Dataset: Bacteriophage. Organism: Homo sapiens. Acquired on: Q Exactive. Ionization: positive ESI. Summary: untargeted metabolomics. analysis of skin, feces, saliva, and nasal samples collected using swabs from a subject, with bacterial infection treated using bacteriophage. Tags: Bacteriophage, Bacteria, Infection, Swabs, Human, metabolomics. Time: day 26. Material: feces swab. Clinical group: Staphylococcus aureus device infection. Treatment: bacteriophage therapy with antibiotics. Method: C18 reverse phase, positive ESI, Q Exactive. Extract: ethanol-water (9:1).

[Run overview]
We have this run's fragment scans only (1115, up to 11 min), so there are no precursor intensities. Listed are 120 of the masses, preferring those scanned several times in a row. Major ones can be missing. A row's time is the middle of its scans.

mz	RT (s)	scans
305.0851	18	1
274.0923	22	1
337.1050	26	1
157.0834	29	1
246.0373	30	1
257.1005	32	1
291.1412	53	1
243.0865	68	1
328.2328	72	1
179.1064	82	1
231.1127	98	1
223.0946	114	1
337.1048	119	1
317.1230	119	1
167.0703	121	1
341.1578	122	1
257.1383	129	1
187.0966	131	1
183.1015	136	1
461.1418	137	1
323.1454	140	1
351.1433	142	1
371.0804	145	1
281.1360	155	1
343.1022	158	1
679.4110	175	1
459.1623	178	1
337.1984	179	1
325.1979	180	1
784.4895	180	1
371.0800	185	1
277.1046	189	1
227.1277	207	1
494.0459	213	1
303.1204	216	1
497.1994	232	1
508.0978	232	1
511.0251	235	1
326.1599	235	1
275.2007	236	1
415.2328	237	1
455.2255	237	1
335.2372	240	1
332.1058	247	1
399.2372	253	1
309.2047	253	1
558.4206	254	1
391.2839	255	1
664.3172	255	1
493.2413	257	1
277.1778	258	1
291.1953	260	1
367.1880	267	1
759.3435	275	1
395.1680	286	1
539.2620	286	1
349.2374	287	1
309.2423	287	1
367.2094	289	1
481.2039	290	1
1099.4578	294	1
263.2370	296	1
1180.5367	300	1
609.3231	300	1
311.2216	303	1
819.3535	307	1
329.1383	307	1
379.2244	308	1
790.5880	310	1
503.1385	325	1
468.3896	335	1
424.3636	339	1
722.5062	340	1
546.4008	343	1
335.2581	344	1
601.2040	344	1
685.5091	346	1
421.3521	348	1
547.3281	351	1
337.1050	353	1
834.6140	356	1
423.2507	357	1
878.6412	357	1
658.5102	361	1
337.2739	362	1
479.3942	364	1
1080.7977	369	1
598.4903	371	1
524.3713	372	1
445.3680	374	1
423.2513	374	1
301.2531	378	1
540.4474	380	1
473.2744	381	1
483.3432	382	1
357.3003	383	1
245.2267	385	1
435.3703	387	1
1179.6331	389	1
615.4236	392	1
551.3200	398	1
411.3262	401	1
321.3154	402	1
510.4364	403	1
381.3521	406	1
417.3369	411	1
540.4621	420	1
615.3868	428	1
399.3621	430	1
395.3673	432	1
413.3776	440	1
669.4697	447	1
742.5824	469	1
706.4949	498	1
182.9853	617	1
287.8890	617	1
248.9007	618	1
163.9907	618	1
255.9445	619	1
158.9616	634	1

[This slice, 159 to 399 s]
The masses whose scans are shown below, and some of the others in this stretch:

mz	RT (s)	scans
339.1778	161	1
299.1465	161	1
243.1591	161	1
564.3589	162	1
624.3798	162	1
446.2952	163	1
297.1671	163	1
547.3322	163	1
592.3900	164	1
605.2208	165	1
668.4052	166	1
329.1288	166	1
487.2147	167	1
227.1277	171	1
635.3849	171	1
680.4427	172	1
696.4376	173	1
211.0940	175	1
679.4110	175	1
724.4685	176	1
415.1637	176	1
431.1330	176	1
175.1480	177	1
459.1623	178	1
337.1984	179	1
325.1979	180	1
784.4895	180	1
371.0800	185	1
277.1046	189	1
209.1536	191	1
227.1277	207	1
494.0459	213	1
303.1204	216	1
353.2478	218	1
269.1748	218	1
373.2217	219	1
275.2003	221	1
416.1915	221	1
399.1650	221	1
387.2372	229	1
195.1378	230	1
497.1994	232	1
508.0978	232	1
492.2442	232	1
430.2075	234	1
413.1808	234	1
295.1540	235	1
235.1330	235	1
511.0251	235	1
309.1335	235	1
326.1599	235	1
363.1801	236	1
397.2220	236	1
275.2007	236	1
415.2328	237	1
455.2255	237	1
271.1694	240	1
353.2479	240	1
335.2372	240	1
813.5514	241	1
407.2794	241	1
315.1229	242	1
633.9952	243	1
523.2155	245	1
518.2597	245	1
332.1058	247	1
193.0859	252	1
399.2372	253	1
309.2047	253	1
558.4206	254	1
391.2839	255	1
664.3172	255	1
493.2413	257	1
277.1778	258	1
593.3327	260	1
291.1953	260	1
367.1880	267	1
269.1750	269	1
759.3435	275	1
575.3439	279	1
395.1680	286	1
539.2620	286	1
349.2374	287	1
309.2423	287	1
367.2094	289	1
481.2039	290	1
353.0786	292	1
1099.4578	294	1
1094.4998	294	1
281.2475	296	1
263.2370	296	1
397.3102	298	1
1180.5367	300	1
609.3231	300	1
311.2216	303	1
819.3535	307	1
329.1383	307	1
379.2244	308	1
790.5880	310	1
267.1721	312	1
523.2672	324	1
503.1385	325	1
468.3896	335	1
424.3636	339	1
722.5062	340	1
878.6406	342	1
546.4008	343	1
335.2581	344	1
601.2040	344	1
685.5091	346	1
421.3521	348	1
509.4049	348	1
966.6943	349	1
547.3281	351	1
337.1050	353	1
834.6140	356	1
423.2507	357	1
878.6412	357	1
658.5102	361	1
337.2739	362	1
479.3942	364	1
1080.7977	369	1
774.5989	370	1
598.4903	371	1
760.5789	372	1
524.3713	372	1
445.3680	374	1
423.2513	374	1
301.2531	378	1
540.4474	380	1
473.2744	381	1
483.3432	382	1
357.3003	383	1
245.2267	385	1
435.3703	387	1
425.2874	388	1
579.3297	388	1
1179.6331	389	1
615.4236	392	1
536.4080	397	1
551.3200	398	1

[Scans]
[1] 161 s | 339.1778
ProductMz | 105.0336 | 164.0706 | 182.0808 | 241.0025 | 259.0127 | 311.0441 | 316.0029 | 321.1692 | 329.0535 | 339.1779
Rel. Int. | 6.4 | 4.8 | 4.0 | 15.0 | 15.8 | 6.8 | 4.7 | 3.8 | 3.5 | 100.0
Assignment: Tentative composition C16H28NaO6+.

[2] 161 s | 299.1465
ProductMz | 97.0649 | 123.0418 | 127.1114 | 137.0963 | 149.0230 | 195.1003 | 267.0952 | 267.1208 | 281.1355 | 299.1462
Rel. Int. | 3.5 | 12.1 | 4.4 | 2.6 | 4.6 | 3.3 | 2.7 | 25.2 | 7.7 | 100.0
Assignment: Tentative composition C13H24NaO6+.
Fragment ions:
97.0649 = C6H9O+
123.0418 = C5H8NaO2+
127.1114 = C8H15O+
137.0963 = C9H13O+
267.1208 = C12H20NaO5+ loss of CH4O
281.1355 = C13H22NaO5+ loss of H2O
299.1462 = C13H24NaO6+ precursor

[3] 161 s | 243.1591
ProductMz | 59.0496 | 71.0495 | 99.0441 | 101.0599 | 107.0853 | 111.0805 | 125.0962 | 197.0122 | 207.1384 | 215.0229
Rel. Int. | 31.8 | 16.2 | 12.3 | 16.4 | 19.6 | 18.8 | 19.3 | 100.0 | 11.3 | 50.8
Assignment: Tentative composition C13H23O4+. Some main peaks are unassigned, so the spectrum may be mixed.

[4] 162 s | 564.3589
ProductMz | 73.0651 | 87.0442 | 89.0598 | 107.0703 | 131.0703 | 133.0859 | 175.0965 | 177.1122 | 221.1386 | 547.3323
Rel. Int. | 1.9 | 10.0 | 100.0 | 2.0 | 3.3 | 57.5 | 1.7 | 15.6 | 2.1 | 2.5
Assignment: Neutral formula C24H50O13 ([M+NH4]+); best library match dodecaethylene glycol, SMILES O(CCOCCO)CCOCCOCCOCCOCCOCCOCCOCCOCCOCCO. Compound class: Organic oxygen compounds > Organooxygen compounds.
Fragment ions:
73.0651 = C4H9O+
87.0442 = C4H7O2+
89.0598 = C4H9O2+
131.0703 = C6H11O3+
133.0859 = C6H13O3+
175.0965 = C8H15O4+
177.1122 = C8H17O4+
221.1386 = C10H21O5+
547.3323 = C24H51O13+ loss of NH3

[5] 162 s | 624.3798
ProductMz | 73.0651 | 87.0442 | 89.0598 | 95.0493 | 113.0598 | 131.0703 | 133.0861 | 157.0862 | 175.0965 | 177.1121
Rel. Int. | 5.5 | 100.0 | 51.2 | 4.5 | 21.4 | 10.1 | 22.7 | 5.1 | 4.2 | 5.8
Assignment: By mass alone: 157.0862 C8H13O3+, 133.0861 C6H13O3+, 131.0703 C6H11O3+, 113.0598 C6H9O2+, 89.0598 C4H9O2+, 87.0442 C4H7O2+, 73.0651 C4H9O+. Often a marker: 133.0861 (polyethylene glycol unit), 89.0598 (polyethylene glycol unit); isomers are possible. Formula: undetermined. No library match.

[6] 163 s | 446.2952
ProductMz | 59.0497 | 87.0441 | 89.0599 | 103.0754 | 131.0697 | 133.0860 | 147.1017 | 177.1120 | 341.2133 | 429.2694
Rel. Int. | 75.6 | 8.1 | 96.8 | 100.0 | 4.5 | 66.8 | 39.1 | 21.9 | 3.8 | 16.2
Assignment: Likely nonaethylene glycol monomethyl ether, COCCOCCOCCOCCOCCOCCOCCOCCOCCO (C19H40O10, [M+NH4]+). Likely class: Organooxygen compounds.
Fragment ions:
59.0497 = C3H7O+
87.0441 = C4H7O2+
89.0599 = C4H9O2+
103.0754 = C5H11O2+
131.0697 = C6H11O3+
133.0860 = C6H13O3+
147.1017 = C7H15O3+
177.1120 = C8H17O4+
429.2694 = C19H41O10+ loss of NH3
Possible structures for C19H40O10 [M+NH4]+ (probability):
74% nonaethylene glycol monomethyl ether, COCCOCCOCCOCCOCCOCCOCCOCCOCCO
26% not listed

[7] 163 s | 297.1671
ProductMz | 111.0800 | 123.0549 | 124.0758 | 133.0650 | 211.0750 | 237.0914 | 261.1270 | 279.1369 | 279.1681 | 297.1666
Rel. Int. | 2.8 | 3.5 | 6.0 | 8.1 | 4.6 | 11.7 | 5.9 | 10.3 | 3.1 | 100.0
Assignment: Tentative composition C14H26NaO5+. The call may need more than this one scan.

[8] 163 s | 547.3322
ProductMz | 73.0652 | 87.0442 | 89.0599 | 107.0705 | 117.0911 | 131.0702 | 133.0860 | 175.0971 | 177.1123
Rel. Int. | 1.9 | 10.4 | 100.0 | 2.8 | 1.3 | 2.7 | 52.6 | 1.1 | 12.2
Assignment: Appears at about the same time as scan 4, and together they fit one molecule, C24H50O13, as [M+NH4]+ there and [M+H]+ here. [M+H]+ of C24H50O13; best candidate, uncertain: dodecaethylene glycol, OCCOCCOCCOCCOCCOCCOCCOCCOCCOCCOCCOCCO. Likely class: Organooxygen compounds.
Fragment ions:
87.0442 = C4H7O2+
89.0599 = C4H9O2+
133.0860 = C6H13O3+
177.1123 = C8H17O4+
Possible structures for C24H50O13 [M+H]+ (probability):
60% dodecaethylene glycol, OCCOCCOCCOCCOCCOCCOCCOCCOCCOCCOCCOCCO
40% not listed

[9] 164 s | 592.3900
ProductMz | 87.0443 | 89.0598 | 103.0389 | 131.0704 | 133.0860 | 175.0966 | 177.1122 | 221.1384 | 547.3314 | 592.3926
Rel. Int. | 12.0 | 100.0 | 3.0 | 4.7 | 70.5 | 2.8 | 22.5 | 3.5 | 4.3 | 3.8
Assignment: Ion C26H58NO13+, likely [M+NH4]+ of C26H54O13; structure open. Likely class: Organooxygen compounds.
Fragment ions:
87.0443 = C4H7O2+
89.0598 = C4H9O2+
131.0704 = C6H11O3+
133.0860 = C6H13O3+
177.1122 = C8H17O4+
547.3314 = C24H51O13+ loss of C2H7N
592.3926 = C26H58NO13+ precursor
Possible structures for C26H54O13 [M+NH4]+ (probability):
43% CCOCCOCCOCCOCCOCCOCCOCCOCCOCCOCCOCCOCCO
5% OCCOCCOCCOCCOCCOCCCCOCCOCCOCCOCCOCCOCCO
52% not listed

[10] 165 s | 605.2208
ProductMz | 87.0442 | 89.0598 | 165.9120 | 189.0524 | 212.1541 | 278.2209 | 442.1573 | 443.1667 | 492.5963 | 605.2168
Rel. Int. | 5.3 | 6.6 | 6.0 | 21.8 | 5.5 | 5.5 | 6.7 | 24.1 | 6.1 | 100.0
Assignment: Precursor loses C6H10O5 to 443.1667. By mass alone: 89.0598 C4H9O2+, 87.0442 C4H7O2+. Often a marker: 89.0598 (polyethylene glycol unit); isomers are possible. Formula candidates: C28H38NaO13+, score 0.47. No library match.

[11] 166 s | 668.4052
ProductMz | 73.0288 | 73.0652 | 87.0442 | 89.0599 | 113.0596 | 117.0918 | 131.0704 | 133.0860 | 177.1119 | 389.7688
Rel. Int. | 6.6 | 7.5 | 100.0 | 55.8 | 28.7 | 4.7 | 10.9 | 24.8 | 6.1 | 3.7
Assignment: By mass alone: 133.0860 C6H13O3+, 131.0704 C6H11O3+, 113.0596 C6H9O2+, 89.0599 C4H9O2+, 87.0442 C4H7O2+, 73.0652 C4H9O+, 73.0288 C3H5O2+. Often a marker: 133.0860 (polyethylene glycol unit), 89.0599 (polyethylene glycol unit); isomers are possible. Formula: undetermined. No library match.

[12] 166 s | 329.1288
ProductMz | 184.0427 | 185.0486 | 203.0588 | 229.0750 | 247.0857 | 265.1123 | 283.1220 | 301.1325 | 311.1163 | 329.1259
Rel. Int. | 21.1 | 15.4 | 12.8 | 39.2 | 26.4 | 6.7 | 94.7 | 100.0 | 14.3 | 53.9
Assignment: Likely metal adduct ion.

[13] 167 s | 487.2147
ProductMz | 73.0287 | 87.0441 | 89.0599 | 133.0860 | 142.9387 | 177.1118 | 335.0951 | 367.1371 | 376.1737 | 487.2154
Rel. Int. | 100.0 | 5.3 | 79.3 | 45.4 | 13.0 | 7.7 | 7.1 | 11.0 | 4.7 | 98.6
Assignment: Ion C21H36NaO11+, likely [M+Na]+ of C21H36O11; structure open.
Fragment ions:
73.0287 = C3H5O2+
87.0441 = C4H7O2+
89.0599 = C4H9O2+
133.0860 = C6H13O3+
177.1118 = C8H17O4+
335.0951 = C11H20NaO10+
367.1371 = C16H24NaO8+
487.2154 = C21H36NaO11+ precursor

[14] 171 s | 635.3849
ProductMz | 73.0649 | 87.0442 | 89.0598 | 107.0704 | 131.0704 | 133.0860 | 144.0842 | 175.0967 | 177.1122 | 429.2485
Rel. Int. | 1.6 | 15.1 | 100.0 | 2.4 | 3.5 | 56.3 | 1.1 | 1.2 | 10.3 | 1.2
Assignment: Likely HO-PEG14-OH, OCCOCCOCCOCCOCCOCCOCCOCCOCCOCCOCCOCCOCCOCCO (C28H58O15, [M+H]+). Likely class: Organooxygen compounds.
Fragment ions:
87.0442 = C4H7O2+
89.0598 = C4H9O2+
133.0860 = C6H13O3+
177.1122 = C8H17O4+
Possible structures for C28H58O15 [M+H]+ (probability):
83% HO-PEG14-OH, OCCOCCOCCOCCOCCOCCOCCOCCOCCOCCOCCOCCOCCOCCO
17% not listed

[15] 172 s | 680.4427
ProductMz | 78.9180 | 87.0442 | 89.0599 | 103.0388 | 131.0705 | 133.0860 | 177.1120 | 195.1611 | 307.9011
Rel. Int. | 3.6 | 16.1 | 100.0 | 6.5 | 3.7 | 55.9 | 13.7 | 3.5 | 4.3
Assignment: Ion C30H66NO15+, likely [M+NH4]+ of C30H62O15; structure open. Likely class: Organooxygen compounds.
Fragment ions:
87.0442 = C4H7O2+
89.0599 = C4H9O2+
103.0388 = C4H7O3+
133.0860 = C6H13O3+
177.1120 = C8H17O4+
Possible structures for C30H62O15 [M+NH4]+ (probability):
43% CCOCCOCCOCCOCCOCCOCCOCCOCCOCCOCCOCCOCCOCCOCCO
17% OCCOCCOCCOCCOCCOCCOCCCCOCCOCCOCCOCCOCCOCCOCCO
40% not listed

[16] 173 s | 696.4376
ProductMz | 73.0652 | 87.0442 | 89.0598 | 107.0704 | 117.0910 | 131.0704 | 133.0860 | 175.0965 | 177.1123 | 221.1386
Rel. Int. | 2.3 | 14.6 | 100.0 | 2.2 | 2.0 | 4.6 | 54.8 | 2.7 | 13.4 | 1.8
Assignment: Likely HO-PEG15-OH, OCCOCCOCCOCCOCCOCCOCCOCCOCCOCCOCCOCCOCCOCCOCCO (C30H62O16, [M+NH4]+). Likely class: Organooxygen compounds.
Fragment ions:
87.0442 = C4H7O2+
89.0598 = C4H9O2+
131.0704 = C6H11O3+
133.0860 = C6H13O3+
177.1123 = C8H17O4+
Possible structures for C30H62O16 [M+NH4]+ (probability):
89% HO-PEG15-OH, OCCOCCOCCOCCOCCOCCOCCOCCOCCOCCOCCOCCOCCOCCOCCO
11% not listed

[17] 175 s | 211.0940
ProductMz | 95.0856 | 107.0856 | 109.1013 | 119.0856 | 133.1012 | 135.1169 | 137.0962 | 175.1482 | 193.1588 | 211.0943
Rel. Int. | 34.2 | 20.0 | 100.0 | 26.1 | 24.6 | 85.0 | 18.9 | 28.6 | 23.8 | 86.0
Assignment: Ion C9H16NaO4+, likely [M+Na]+ of C9H16O4; structure open.
Fragment ions:
95.0856 = C7H11+
107.0856 = C8H11+
109.1013 = C8H13+
119.0856 = C9H11+
137.0962 = C9H13O+
211.0943 = C9H16NaO4+ precursor
Possible structures for C9H16O4 [M+Na]+ (probability):
11% Azelaic acid, O=C(O)CCCCCCCC(=O)O
4% 4,6-dihydroxy-3,5,7-trimethyloxepan-2-one, CC1OC(=O)C(C)C(O)C(C)C1O
85% not listed

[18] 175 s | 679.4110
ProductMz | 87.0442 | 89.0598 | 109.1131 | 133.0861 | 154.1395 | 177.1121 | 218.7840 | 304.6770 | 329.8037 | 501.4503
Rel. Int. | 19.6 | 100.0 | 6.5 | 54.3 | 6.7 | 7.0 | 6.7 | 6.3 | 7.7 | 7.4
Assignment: Comes out with scan 16, and together they fit one molecule, C30H62O16, as [M+NH4]+ there and [M+H]+ here. Likely HO-PEG15-OH, OCCOCCOCCOCCOCCOCCOCCOCCOCCOCCOCCOCCOCCOCCOCCO (C30H62O16, [M+H]+). Likely class: Organooxygen compounds.
Fragment ions:
87.0442 = C4H7O2+
89.0598 = C4H9O2+
133.0861 = C6H13O3+
177.1121 = C8H17O4+
Possible structures for C30H62O16 [M+H]+ (probability):
84% HO-PEG15-OH, OCCOCCOCCOCCOCCOCCOCCOCCOCCOCCOCCOCCOCCOCCOCCO
16% not listed

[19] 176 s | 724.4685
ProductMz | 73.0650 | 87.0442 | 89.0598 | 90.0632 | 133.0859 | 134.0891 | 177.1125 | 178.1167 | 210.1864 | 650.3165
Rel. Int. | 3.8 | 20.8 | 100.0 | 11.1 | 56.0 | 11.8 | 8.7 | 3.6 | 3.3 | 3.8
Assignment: Tentative composition C32H70NO16+.
Fragment ions:
87.0442 = C4H7O2+
89.0598 = C4H9O2+
133.0859 = C6H13O3+
177.1125 = C8H17O4+
Possible structures for C32H66O16 [M+NH4]+ (probability):
11% OCCOCCOCCOCCOCCOCCOCCOCCCCOCCOCCOCCOCCOCCOCCOCCO (in silico)
4% CCOCCOCCOCCOCCOCCOCCOCCOCCOCCOCCOCCOCCOCCOCCOCCO
85% not listed

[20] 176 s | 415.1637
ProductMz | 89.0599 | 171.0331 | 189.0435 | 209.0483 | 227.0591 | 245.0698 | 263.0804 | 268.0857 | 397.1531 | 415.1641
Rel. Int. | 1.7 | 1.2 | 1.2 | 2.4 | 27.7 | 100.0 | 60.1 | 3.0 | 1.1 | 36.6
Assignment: Formula: undetermined. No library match.

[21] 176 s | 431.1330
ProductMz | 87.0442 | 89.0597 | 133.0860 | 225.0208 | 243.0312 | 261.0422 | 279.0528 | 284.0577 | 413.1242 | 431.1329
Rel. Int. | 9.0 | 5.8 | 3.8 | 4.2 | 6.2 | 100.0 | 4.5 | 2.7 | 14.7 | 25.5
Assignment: By mass alone: 89.0597 C4H9O2+, 87.0442 C4H7O2+. Formula: undetermined. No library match.

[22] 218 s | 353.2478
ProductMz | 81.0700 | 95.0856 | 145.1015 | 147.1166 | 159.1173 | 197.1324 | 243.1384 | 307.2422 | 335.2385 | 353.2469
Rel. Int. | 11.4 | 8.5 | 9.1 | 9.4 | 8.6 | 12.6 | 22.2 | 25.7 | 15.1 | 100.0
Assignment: Ion formula C24H33O2+; adduct and structure open. Likely class: Steroids and steroid derivatives.
Fragment ions:
81.0700 = C6H9+
95.0856 = C7H11+
145.1015 = C11H13+
147.1166 = C11H15+
159.1173 = C12H15+
197.1324 = C15H17+
243.1384 = C16H19O2+
307.2422 = C23H31+ loss of CH2O2
353.2469 = C24H33O2+ precursor

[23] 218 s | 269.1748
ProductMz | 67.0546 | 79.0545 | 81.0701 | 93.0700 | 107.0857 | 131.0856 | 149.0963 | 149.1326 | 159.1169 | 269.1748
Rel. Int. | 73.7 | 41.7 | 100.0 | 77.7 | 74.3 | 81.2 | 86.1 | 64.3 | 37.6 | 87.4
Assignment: Ion formula C15H25O4+; adduct and structure open.
Fragment ions:
67.0546 = C5H7+
79.0545 = C6H7+
81.0701 = C6H9+
93.0700 = C7H9+
107.0857 = C8H11+
131.0856 = C10H11+
149.0963 = C10H13O+
149.1326 = C11H17+
159.1169 = C12H15+
269.1748 = C15H25O4+ precursor

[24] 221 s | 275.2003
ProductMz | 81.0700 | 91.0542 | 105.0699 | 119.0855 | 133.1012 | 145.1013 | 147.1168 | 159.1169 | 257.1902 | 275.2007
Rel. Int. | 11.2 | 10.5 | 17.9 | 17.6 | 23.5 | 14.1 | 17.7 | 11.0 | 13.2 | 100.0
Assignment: Ion formula C18H27O2+; adduct and structure open. Likely class: Fatty Acyls.
Fragment ions:
81.0700 = C6H9+
91.0542 = C7H7+
105.0699 = C8H9+
119.0855 = C9H11+
133.1012 = C10H13+
145.1013 = C11H13+
147.1168 = C11H15+
159.1169 = C12H15+
257.1902 = C18H25O+ loss of H2O
275.2007 = C18H27O2+ precursor

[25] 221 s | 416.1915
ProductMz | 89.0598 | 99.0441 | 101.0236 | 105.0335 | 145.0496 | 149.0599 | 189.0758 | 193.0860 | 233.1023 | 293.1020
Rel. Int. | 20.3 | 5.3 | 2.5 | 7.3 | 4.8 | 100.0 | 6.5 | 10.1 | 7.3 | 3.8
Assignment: Ion C19H30NO9+, likely [M+NH4]+ of C19H26O9; structure open. Likely class: Benzene and substituted derivatives.
Fragment ions:
89.0598 = C4H9O2+
99.0441 = C5H7O2+
105.0335 = C7H5O+
145.0496 = C6H9O4+
149.0599 = C9H9O2+
189.0758 = C8H13O5+
193.0860 = C11H13O3+
233.1023 = C10H17O6+
Possible structures for C19H26O9 [M+NH4]+ (probability):
21% O=C(CCC(=O)OCCOCCOC(=O)c1ccccc1)OCCOCCO (in silico)
79% not listed

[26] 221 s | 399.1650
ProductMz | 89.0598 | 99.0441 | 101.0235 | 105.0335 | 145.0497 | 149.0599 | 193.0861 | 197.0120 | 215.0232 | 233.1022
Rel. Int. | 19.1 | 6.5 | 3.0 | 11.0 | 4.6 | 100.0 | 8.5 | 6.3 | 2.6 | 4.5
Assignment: Elutes with scan 25, and together they fit one molecule, C19H26O9, as [M+NH4]+ there and [M+H]+ here. So this ion is probably C19H27O9+.
Fragment ions:
89.0598 = C4H9O2+
99.0441 = C5H7O2+
105.0335 = C7H5O+
145.0497 = C6H9O4+
149.0599 = C9H9O2+
193.0861 = C11H13O3+
233.1022 = C10H17O6+
Possible structures for C19H26O9 [M+H]+ (probability):
13% O=C(CCC(=O)OCCOCCOC(=O)c1ccccc1)OCCOCCO (in silico)
3% O=C(O)CCC(=O)OCCOCCOCCOCCOC(=O)c1ccccc1 (in silico)
84% not listed

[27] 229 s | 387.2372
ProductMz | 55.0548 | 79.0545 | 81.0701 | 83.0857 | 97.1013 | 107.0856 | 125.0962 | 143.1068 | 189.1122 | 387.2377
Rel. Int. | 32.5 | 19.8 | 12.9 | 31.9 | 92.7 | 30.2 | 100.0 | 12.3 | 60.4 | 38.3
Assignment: Ion formula C20H35O7+; adduct and structure open.
Fragment ions:
55.0548 = C4H7+
79.0545 = C6H7+
81.0701 = C6H9+
83.0857 = C6H11+
97.1013 = C7H13+
107.0856 = C8H11+
125.0962 = C8H13O+
143.1068 = C8H15O2+
189.1122 = C9H17O4+
387.2377 = C20H35O7+ precursor

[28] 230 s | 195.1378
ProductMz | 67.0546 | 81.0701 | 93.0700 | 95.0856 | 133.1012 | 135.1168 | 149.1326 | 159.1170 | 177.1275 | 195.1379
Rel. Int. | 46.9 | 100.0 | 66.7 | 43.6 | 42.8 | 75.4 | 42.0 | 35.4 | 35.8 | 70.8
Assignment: Ion formula C12H19O2+; adduct and structure open.
Fragment ions:
67.0546 = C5H7+
81.0701 = C6H9+
93.0700 = C7H9+
95.0856 = C7H11+
133.1012 = C10H13+ loss of C2H6O2
135.1168 = C10H15+ loss of C2H4O2
149.1326 = C11H17+ loss of CH2O2
159.1170 = C12H15+ loss of 2 H2O
177.1275 = C12H17O+ loss of H2O
195.1379 = C12H19O2+ precursor

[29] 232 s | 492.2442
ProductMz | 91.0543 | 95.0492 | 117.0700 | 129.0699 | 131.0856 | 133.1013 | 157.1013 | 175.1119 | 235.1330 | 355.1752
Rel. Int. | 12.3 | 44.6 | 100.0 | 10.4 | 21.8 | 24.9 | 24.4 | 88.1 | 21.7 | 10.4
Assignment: Ion C22H38NO11+, likely [M+NH4]+ of C22H34O11; structure open.
Fragment ions:
91.0543 = C7H7+
95.0492 = C6H7O+
117.0700 = C9H9+
129.0699 = C10H9+
131.0856 = C10H11+
133.1013 = C10H13+
157.1013 = C12H13+
175.1119 = C12H15O+
235.1330 = C14H19O3+
355.1752 = C18H27O7+

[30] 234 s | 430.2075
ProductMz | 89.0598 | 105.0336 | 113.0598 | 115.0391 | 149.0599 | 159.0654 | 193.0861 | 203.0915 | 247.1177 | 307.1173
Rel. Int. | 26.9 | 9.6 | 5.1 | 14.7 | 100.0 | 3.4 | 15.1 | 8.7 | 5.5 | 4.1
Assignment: Ion C20H32NO9+, likely [M+NH4]+ of C20H28O9; structure open. Likely class: Benzene and substituted derivatives.
Fragment ions:
89.0598 = C4H9O2+
105.0336 = C7H5O+
113.0598 = C6H9O2+
115.0391 = C5H7O3+
149.0599 = C9H9O2+
193.0861 = C11H13O3+
203.0915 = C9H15O5+
247.1177 = C11H19O6+
Possible structures for C20H28O9 [M+NH4]+ (probability):
12% O=C(CCCC(=O)OCCOCCOC(=O)c1ccccc1)OCCOCCO (in silico)
88% not listed

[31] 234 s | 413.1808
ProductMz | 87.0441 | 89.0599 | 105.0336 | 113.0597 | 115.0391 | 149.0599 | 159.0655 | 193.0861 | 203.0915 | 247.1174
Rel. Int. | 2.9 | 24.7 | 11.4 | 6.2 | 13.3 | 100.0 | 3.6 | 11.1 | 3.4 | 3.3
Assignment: Elutes with scan 30, and together they fit one molecule, C20H28O9, as [M+NH4]+ there and [M+H]+ here. The ion is then C20H29O9+.
Fragment ions:
89.0599 = C4H9O2+
105.0336 = C7H5O+
113.0597 = C6H9O2+
115.0391 = C5H7O3+
149.0599 = C9H9O2+
193.0861 = C11H13O3+

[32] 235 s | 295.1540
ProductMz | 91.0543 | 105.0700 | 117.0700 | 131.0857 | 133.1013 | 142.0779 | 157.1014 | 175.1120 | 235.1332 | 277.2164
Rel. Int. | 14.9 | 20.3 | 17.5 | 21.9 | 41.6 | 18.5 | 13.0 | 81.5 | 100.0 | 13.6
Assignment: Ion C16H23O5+, likely [M+H]+ of C16H22O5; structure open.
Fragment ions:
91.0543 = C7H7+
105.0700 = C8H9+
117.0700 = C9H9+
131.0857 = C10H11+
133.1013 = C10H13+
142.0779 = C11H10+•
157.1014 = C12H13+
175.1120 = C12H15O+
235.1332 = C14H19O3+ loss of C2H4O2

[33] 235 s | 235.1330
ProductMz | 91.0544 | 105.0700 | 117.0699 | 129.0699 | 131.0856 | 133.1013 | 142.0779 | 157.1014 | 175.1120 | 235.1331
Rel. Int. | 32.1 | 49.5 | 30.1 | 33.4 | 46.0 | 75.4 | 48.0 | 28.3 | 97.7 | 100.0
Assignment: Ion formula C14H19O3+; adduct and structure open.
Fragment ions:
91.0544 = C7H7+
105.0700 = C8H9+
117.0699 = C9H9+
129.0699 = C10H9+
131.0856 = C10H11+
133.1013 = C10H13+
142.0779 = C11H10+•
157.1014 = C12H13+ loss of C2H6O3
175.1120 = C12H15O+ loss of C2H4O2
235.1331 = C14H19O3+ precursor

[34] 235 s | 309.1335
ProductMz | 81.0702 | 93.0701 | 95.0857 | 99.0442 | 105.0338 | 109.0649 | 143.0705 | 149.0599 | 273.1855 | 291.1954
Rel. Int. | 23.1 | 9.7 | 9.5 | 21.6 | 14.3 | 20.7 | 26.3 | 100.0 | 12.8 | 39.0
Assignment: Ion C16H21O6+, likely [M+H]+ of C16H20O6; structure open. Likely class: Benzene and substituted derivatives.
Fragment ions:
81.0702 = C6H9+
93.0701 = C7H9+
95.0857 = C7H11+
99.0442 = C5H7O2+
105.0338 = C7H5O+
109.0649 = C7H9O+
143.0705 = C7H11O3+
149.0599 = C9H9O2+
Possible structures for C16H20O6 [M+H]+ (probability):
21% CC(=O)CCC(=O)OCCOCCOC(=O)c1ccccc1 (in silico)
79% not listed

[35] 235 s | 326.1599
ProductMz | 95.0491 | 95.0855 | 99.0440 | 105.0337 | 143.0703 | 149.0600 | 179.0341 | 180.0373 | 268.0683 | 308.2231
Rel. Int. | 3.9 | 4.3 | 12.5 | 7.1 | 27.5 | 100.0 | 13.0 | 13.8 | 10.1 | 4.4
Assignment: Appears at about the same time as scan 34, and the two masses fit one molecule, C16H20O6, as [M+H]+ there and [M+NH4]+ here. That would make the ion C16H24NO6+.
Fragment ions:
95.0855 = C7H11+
99.0440 = C5H7O2+
105.0337 = C7H5O+
143.0703 = C7H11O3+
149.0600 = C9H9O2+
179.0341 = C9H7O4+
Possible structures for C16H20O6 [M+NH4]+ (probability):
20% CC(=O)CCC(=O)OCCOCCOC(=O)c1ccccc1 (in silico)
80% not listed

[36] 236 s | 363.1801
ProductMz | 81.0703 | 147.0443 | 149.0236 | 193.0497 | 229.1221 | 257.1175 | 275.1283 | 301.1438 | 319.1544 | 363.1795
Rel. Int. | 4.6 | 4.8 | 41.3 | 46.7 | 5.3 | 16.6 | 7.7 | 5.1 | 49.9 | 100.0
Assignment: Ion formula C20H27O6+; adduct and structure open.
Fragment ions:
81.0703 = C6H9+
147.0443 = C9H7O2+
149.0236 = C8H5O3+
193.0497 = C10H9O4+
229.1221 = C15H17O2+
257.1175 = C16H17O3+
275.1283 = C16H19O4+ loss of C4H8O2
301.1438 = C18H21O4+ loss of C2H6O2
319.1544 = C18H23O5+ loss of C2H4O
363.1795 = C20H27O6+ precursor

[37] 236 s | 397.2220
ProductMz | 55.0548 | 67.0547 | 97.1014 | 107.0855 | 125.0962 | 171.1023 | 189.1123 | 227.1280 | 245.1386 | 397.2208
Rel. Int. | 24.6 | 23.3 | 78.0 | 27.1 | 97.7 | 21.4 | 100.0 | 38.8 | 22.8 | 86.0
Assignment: Ion formula C21H33O7+; adduct and structure open. Another ion of the same compound would help confirm this.
Fragment ions:
55.0548 = C4H7+
67.0547 = C5H7+
97.1014 = C7H13+
107.0855 = C8H11+
125.0962 = C8H13O+
171.1023 = C9H15O3+
189.1123 = C9H17O4+
227.1280 = C12H19O4+
245.1386 = C12H21O5+
397.2208 = C21H33O7+ precursor

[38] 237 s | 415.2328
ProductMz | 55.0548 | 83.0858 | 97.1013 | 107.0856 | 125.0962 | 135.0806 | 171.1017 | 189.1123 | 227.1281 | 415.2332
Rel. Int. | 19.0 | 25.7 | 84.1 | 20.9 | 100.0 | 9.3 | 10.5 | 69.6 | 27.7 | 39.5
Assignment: Ion formula C21H35O8+; adduct and structure open.
Fragment ions:
55.0548 = C4H7+
83.0858 = C6H11+
97.1013 = C7H13+
107.0856 = C8H11+
125.0962 = C8H13O+
135.0806 = C9H11O+
171.1017 = C9H15O3+
189.1123 = C9H17O4+
227.1281 = C12H19O4+
415.2332 = C21H35O8+ precursor

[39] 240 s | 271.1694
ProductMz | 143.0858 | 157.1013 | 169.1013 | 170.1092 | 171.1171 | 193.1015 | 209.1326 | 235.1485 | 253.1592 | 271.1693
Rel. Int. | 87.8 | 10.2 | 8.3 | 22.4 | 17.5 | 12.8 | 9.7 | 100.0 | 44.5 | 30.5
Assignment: Ion formula C18H23O2+; adduct and structure open.
Fragment ions:
143.0858 = C11H11+
157.1013 = C12H13+
169.1013 = C13H13+
170.1092 = C13H14+•
171.1171 = C13H15+
193.1015 = C15H13+
209.1326 = C16H17+ loss of C2H6O2
235.1485 = C18H19+ loss of 2 H2O
253.1592 = C18H21O+ loss of H2O
271.1693 = C18H23O2+ precursor

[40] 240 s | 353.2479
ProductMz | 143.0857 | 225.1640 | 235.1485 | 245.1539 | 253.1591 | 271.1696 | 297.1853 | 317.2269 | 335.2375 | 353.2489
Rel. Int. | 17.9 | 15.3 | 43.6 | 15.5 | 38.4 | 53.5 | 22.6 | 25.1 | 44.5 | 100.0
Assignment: Ion formula C24H33O2+; adduct and structure open. Likely class: Steroids and steroid derivatives.
Fragment ions:
143.0857 = C11H11+
225.1640 = C17H21+
235.1485 = C18H19+
245.1539 = C16H21O2+
253.1591 = C18H21O+
271.1696 = C18H23O2+ loss of C6H10
297.1853 = C20H25O2+ loss of C4H8
317.2269 = C24H29+ loss of 2 H2O
335.2375 = C24H31O+ loss of H2O
353.2489 = C24H33O2+ precursor

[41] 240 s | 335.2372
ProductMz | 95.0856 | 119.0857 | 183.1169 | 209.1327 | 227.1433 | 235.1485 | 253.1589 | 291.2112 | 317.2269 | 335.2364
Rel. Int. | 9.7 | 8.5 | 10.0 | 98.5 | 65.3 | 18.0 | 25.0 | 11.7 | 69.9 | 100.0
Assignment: Tentative composition C24H31O+.
Fragment ions:
95.0856 = C7H11+
119.0857 = C9H11+
183.1169 = C14H15+
209.1327 = C16H17+
227.1433 = C16H19O+
235.1485 = C18H19+
253.1589 = C18H21O+ loss of C6H10
291.2112 = C22H27+ loss of C2H4O
317.2269 = C24H29+ loss of H2O
335.2364 = C24H31O+ precursor

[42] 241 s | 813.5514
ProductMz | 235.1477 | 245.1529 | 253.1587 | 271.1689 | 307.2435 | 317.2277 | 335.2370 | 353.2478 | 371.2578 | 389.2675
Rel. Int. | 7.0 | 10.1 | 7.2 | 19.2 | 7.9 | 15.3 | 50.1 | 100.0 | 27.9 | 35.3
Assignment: Ion formula C48H77O10+; adduct and structure open. Likely class: Steroids and steroid derivatives.
Fragment ions:
235.1477 = C18H19+
245.1529 = C16H21O2+
253.1587 = C18H21O+
271.1689 = C18H23O2+
317.2277 = C24H29+
335.2370 = C24H31O+
353.2478 = C24H33O2+
371.2578 = C24H35O3+

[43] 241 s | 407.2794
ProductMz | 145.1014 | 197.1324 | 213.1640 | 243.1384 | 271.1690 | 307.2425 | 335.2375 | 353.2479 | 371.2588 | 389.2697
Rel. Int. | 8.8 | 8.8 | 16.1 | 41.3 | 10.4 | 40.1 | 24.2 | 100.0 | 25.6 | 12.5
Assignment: [M+H]+, C24H38O5, CC(CCC(=O)O)C1CCC2C3C(O)CC4CC(O)CCC4(C)C3CC(=O)C12C, 3-alpha-7-beta-12-keto [level 2]. Compound class: Steroids and steroid derivatives.
Fragment ions:
145.1014 = C11H13+
197.1324 = C15H17+
213.1640 = C16H21+
307.2425 = C23H31+
335.2375 = C24H31O+
353.2479 = C24H33O2+ loss of 3 H2O
371.2588 = C24H35O3+ loss of 2 H2O
389.2697 = C24H37O4+ loss of H2O

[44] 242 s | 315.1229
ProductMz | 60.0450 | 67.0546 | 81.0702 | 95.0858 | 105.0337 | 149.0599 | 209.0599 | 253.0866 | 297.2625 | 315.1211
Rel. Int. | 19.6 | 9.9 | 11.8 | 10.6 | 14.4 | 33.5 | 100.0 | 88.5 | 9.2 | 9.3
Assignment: Ion C18H19O5+, likely [M+H]+ of C18H18O5; structure open. Likely class: Benzene and substituted derivatives.
Fragment ions:
67.0546 = C5H7+
81.0702 = C6H9+
95.0858 = C7H11+
105.0337 = C7H5O+
149.0599 = C9H9O2+
209.0599 = C14H9O2+
253.0866 = C16H13O3+ loss of C2H6O2
315.1211 = C18H19O5+ precursor
Possible structures for C18H18O5 [M+H]+ (probability):
13% O=C(OCCOCCO)c1ccc(C(=O)c2ccccc2)cc1 (in silico)
87% not listed

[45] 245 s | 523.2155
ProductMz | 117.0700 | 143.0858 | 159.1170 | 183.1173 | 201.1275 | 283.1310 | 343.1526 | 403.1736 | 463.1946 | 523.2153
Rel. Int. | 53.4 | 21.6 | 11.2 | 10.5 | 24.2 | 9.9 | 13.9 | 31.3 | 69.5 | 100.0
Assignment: Ion C24H36NaO11+, likely [M+Na]+ of C24H36O11; structure open.
Fragment ions:
117.0700 = C9H9+
143.0858 = C11H11+
159.1170 = C12H15+
183.1173 = C14H15+
201.1275 = C14H17O+
283.1310 = C16H20NaO3+
343.1526 = C18H24NaO5+
403.1736 = C20H28NaO7+
463.1946 = C22H32NaO9+ loss of C2H4O2
523.2153 = C24H36NaO11+ precursor

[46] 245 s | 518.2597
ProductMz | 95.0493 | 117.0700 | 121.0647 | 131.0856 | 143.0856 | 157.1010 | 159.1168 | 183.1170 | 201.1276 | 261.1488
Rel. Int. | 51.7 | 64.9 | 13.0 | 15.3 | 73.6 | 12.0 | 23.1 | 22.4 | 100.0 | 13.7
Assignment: Appears at about the same time as scan 45, and the two masses fit one molecule, C24H36O11, as [M+Na]+ there and [M+NH4]+ here. So this ion is probably C24H40NO11+.
Fragment ions:
95.0493 = C6H7O+
117.0700 = C9H9+
121.0647 = C8H9O+
131.0856 = C10H11+
143.0856 = C11H11+
157.1010 = C12H13+
159.1168 = C12H15+
183.1170 = C14H15+
201.1276 = C14H17O+
261.1488 = C16H21O3+

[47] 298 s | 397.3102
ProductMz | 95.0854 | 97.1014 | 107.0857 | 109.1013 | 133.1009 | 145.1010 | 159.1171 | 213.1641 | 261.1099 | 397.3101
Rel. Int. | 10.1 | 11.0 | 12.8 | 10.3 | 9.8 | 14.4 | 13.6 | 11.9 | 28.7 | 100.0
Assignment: Ion C27H41O2+, likely [M+H-2H2O]+ of C27H44O4; structure open. Likely class: Steroids and steroid derivatives.
Fragment ions:
95.0854 = C7H11+
97.1014 = C7H13+
107.0857 = C8H11+
109.1013 = C8H13+
133.1009 = C10H13+
145.1010 = C11H13+
159.1171 = C12H15+
213.1641 = C16H21+
397.3101 = C27H41O2+ precursor

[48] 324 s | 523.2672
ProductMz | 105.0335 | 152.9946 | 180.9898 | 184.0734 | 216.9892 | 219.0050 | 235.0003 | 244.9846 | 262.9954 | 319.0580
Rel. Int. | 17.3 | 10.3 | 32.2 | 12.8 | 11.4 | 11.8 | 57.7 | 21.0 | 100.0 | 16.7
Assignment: Tentative composition C24H44O10P+.
Fragment ions:
105.0335 = C7H5O+
152.9946 = C3H6O5P+
180.9898 = C4H6O6P+
216.9892 = C7H6O6P+
219.0050 = C7H8O6P+
235.0003 = C7H8O7P+
244.9846 = C8H6O7P+
262.9954 = C8H8O8P+
Possible structures for C24H43O10P [M+H]+ (probability):
22% CCCCOC(=O)CC(C(=O)OCCCC)P(=O)(O)C(CC(=O)OCCCC)C(=O)OCCCC (in silico)
78% not listed

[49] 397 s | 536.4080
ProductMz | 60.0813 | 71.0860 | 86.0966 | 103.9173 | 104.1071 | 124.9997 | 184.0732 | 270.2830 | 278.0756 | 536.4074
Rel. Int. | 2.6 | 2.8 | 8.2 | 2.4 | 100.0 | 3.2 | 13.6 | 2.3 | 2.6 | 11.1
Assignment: Likely the lipid LPC O-20:1 (C28H58NO6P, [M+H]+).
Fragment ions:
86.0966 = C5H12N+
104.1071 = C5H14NO+
184.0732 = C5H15NO4P+
536.4074 = C28H59NO6P+ precursor

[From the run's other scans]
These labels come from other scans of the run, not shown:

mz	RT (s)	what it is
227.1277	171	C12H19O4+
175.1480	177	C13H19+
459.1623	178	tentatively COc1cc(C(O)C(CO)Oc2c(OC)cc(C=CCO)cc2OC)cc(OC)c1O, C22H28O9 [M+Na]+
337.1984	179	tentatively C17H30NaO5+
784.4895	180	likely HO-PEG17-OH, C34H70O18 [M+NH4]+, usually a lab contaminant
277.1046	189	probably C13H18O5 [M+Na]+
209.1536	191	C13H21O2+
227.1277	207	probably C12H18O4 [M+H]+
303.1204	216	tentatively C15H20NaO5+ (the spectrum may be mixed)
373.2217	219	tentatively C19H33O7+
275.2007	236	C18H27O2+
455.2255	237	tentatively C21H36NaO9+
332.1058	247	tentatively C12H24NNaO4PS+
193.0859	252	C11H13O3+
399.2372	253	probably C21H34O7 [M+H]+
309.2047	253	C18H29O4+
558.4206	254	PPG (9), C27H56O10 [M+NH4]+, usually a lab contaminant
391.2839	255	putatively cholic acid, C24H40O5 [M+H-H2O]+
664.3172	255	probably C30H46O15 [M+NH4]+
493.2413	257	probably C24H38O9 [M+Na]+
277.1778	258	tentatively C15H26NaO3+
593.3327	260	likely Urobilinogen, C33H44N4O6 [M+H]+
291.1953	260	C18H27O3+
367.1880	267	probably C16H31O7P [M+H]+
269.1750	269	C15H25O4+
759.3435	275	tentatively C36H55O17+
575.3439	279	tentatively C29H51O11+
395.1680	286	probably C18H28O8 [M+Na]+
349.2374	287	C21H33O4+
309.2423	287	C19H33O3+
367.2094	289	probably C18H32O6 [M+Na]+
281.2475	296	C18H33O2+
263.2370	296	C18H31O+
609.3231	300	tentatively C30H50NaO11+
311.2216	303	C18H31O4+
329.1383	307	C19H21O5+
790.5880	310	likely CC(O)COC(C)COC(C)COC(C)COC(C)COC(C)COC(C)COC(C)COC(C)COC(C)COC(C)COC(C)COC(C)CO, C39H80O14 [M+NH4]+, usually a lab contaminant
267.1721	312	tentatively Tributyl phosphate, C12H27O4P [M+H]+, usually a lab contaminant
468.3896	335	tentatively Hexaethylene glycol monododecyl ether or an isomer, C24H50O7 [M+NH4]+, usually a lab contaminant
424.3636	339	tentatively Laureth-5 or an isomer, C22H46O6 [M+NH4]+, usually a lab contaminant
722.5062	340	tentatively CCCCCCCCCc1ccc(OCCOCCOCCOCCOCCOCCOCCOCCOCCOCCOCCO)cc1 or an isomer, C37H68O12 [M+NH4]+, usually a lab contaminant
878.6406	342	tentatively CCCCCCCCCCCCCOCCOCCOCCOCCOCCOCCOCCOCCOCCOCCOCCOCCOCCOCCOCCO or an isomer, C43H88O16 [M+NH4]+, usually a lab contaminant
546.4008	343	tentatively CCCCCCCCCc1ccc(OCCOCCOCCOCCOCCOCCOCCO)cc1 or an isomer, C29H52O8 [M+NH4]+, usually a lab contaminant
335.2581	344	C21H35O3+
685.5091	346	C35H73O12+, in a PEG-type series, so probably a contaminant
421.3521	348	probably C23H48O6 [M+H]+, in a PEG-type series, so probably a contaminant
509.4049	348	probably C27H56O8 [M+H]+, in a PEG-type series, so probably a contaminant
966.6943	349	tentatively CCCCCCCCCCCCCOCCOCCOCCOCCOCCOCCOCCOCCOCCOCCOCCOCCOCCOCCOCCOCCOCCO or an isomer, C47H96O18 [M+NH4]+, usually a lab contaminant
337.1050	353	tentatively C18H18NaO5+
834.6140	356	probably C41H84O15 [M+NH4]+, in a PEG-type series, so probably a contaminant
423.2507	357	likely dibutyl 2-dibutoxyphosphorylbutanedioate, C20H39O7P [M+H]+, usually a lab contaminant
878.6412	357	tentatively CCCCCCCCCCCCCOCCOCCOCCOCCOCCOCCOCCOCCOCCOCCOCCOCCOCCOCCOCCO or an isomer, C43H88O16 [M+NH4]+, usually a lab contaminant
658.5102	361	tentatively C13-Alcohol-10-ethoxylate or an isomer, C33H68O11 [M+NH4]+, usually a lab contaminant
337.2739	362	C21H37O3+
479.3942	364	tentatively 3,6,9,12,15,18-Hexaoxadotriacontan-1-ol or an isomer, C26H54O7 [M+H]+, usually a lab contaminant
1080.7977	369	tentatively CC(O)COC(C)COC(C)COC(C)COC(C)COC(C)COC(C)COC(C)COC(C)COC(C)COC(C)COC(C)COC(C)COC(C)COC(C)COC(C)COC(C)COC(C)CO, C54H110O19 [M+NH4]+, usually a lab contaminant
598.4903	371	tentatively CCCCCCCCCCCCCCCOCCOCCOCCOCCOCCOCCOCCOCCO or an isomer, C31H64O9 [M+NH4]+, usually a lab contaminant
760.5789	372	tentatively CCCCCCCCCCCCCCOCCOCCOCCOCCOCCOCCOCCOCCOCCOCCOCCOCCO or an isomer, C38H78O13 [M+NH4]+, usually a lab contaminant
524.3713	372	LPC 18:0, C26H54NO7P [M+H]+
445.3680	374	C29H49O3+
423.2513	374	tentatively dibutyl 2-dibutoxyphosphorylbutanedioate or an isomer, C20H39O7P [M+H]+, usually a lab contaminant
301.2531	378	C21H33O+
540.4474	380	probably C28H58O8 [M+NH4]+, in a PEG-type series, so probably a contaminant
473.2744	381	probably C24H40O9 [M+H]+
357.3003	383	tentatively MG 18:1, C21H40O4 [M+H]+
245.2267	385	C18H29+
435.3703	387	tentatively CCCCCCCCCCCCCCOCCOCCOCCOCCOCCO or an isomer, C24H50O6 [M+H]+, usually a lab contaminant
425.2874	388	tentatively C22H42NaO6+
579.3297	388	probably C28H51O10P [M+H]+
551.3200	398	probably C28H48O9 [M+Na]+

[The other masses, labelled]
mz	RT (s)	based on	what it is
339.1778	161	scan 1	tentatively C16H28NaO6+
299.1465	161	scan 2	tentatively C13H24NaO6+
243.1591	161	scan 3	tentatively C13H23O4+ (the spectrum may be mixed)
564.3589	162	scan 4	putatively dodecaethylene glycol, C24H50O13 [M+NH4]+, usually a lab contaminant
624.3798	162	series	likely a PEG-type polymer or detergent, in a series with steps of C2H4O
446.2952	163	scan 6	likely nonaethylene glycol monomethyl ether, C19H40O10 [M+NH4]+, usually a lab contaminant
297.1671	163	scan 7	tentatively C14H26NaO5+
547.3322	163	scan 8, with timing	probably [M+H]+ of the molecule that gives 564.3589 (putatively dodecaethylene glycol), usually a lab contaminant
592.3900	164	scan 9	probably C26H54O13 [M+NH4]+, in a PEG-type series, so probably a contaminant
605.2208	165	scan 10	not assigned
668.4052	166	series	likely a PEG-type polymer or detergent, in a series with steps of C2H4O
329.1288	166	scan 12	probably a metal adduct ion
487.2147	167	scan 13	probably C21H36O11 [M+Na]+
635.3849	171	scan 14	likely HO-PEG14-OH, C28H58O15 [M+H]+, usually a lab contaminant
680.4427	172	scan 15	probably C30H62O15 [M+NH4]+, in a PEG-type series, so probably a contaminant
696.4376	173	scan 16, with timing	probably [M+NH4]+ of the molecule that gives 679.4110 (likely HO-PEG15-OH), usually a lab contaminant
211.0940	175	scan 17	probably C9H16O4 [M+Na]+
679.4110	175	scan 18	likely HO-PEG15-OH, C30H62O16 [M+H]+, usually a lab contaminant
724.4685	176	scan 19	tentatively C32H70NO16+, in a PEG-type series, so probably a contaminant
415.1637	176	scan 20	not assigned
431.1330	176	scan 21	not assigned
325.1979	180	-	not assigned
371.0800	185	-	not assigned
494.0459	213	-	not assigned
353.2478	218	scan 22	C24H33O2+
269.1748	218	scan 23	C15H25O4+
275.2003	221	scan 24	C18H27O2+
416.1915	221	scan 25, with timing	probably [M+NH4]+ of the molecule that gives 399.1650 (C19H26O9)
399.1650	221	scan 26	probably C19H26O9 [M+H]+
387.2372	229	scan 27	C20H35O7+
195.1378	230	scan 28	C12H19O2+
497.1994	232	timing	probably [M+Na]+ of the molecule that gives 492.2442 (C22H34O11)
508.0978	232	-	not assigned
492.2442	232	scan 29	probably C22H34O11 [M+NH4]+
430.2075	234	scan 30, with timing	probably [M+NH4]+ of the molecule that gives 413.1808 (C20H28O9)
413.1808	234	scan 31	probably C20H28O9 [M+H]+
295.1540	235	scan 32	probably C16H22O5 [M+H]+
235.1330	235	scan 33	C14H19O3+
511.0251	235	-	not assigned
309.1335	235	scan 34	probably C16H20O6 [M+H]+
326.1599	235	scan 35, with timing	probably [M+NH4]+ of the molecule that gives 309.1335 (C16H20O6)
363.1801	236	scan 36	C20H27O6+
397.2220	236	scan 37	probably C21H33O7+
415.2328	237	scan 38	C21H35O8+
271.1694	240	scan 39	C18H23O2+
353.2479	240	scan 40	C24H33O2+
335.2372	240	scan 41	tentatively C24H31O+
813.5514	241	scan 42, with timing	probably [2M+H]+ of the molecule that gives 407.2794 (putatively 3-alpha-7-beta-12-keto)
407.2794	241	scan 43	putatively 3-alpha-7-beta-12-keto, C24H38O5 [M+H]+
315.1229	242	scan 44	probably C18H18O5 [M+H]+
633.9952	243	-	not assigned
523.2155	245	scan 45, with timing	probably [M+Na]+ of the molecule that gives 518.2597 (C24H36O11)
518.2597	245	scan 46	probably C24H36O11 [M+NH4]+
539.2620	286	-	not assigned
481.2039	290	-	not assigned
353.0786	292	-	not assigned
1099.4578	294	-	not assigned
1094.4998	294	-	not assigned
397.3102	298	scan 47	probably C27H44O4 [M+H-2H2O]+
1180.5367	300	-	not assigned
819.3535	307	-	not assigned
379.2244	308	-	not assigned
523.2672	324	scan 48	tentatively C24H44O10P+
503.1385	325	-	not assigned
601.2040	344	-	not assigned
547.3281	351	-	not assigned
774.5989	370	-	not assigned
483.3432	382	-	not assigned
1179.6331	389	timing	probably [2M+Na]+ of the molecule that gives 579.3297 (C28H51O10P)
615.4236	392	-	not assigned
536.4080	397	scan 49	likely LPC O-20:1, C28H58NO6P [M+H]+

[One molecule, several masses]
- At 162 s, 2 masses probably come from one molecule, putatively dodecaethylene glycol (C24H50O13), usually a lab contaminant: 564.3589 [M+NH4]+ and 547.3322 [M+H]+.
- At 175 s, 2 masses probably come from one molecule, likely HO-PEG15-OH (C30H62O16), usually a lab contaminant: 679.4110 [M+H]+ and 696.4376 [M+NH4]+.
- At 221 s, 2 masses probably come from one molecule, C19H26O9: 399.1650 [M+H]+ and 416.1915 [M+NH4]+.
- At 232 s, 2 masses probably come from one molecule, C22H34O11: 492.2442 [M+NH4]+ and 497.1994 [M+Na]+.
- At 234 s, 2 masses probably come from one molecule, C20H28O9: 413.1808 [M+H]+ and 430.2075 [M+NH4]+.
- At 235 s, 2 masses probably come from one molecule, C16H20O6: 309.1335 [M+H]+ and 326.1599 [M+NH4]+.
- At 241 s, 2 masses probably come from one molecule, putatively 3-alpha-7-beta-12-keto (C24H38O5): 407.2794 [M+H]+ and 813.5514 [2M+H]+.
- At 245 s, 2 masses probably come from one molecule, C24H36O11: 518.2597 [M+NH4]+ and 523.2155 [M+Na]+.
- At 388 s, 2 masses probably come from one molecule, C28H51O10P: 579.3297 [M+H]+ and 1179.6331 [2M+Na]+.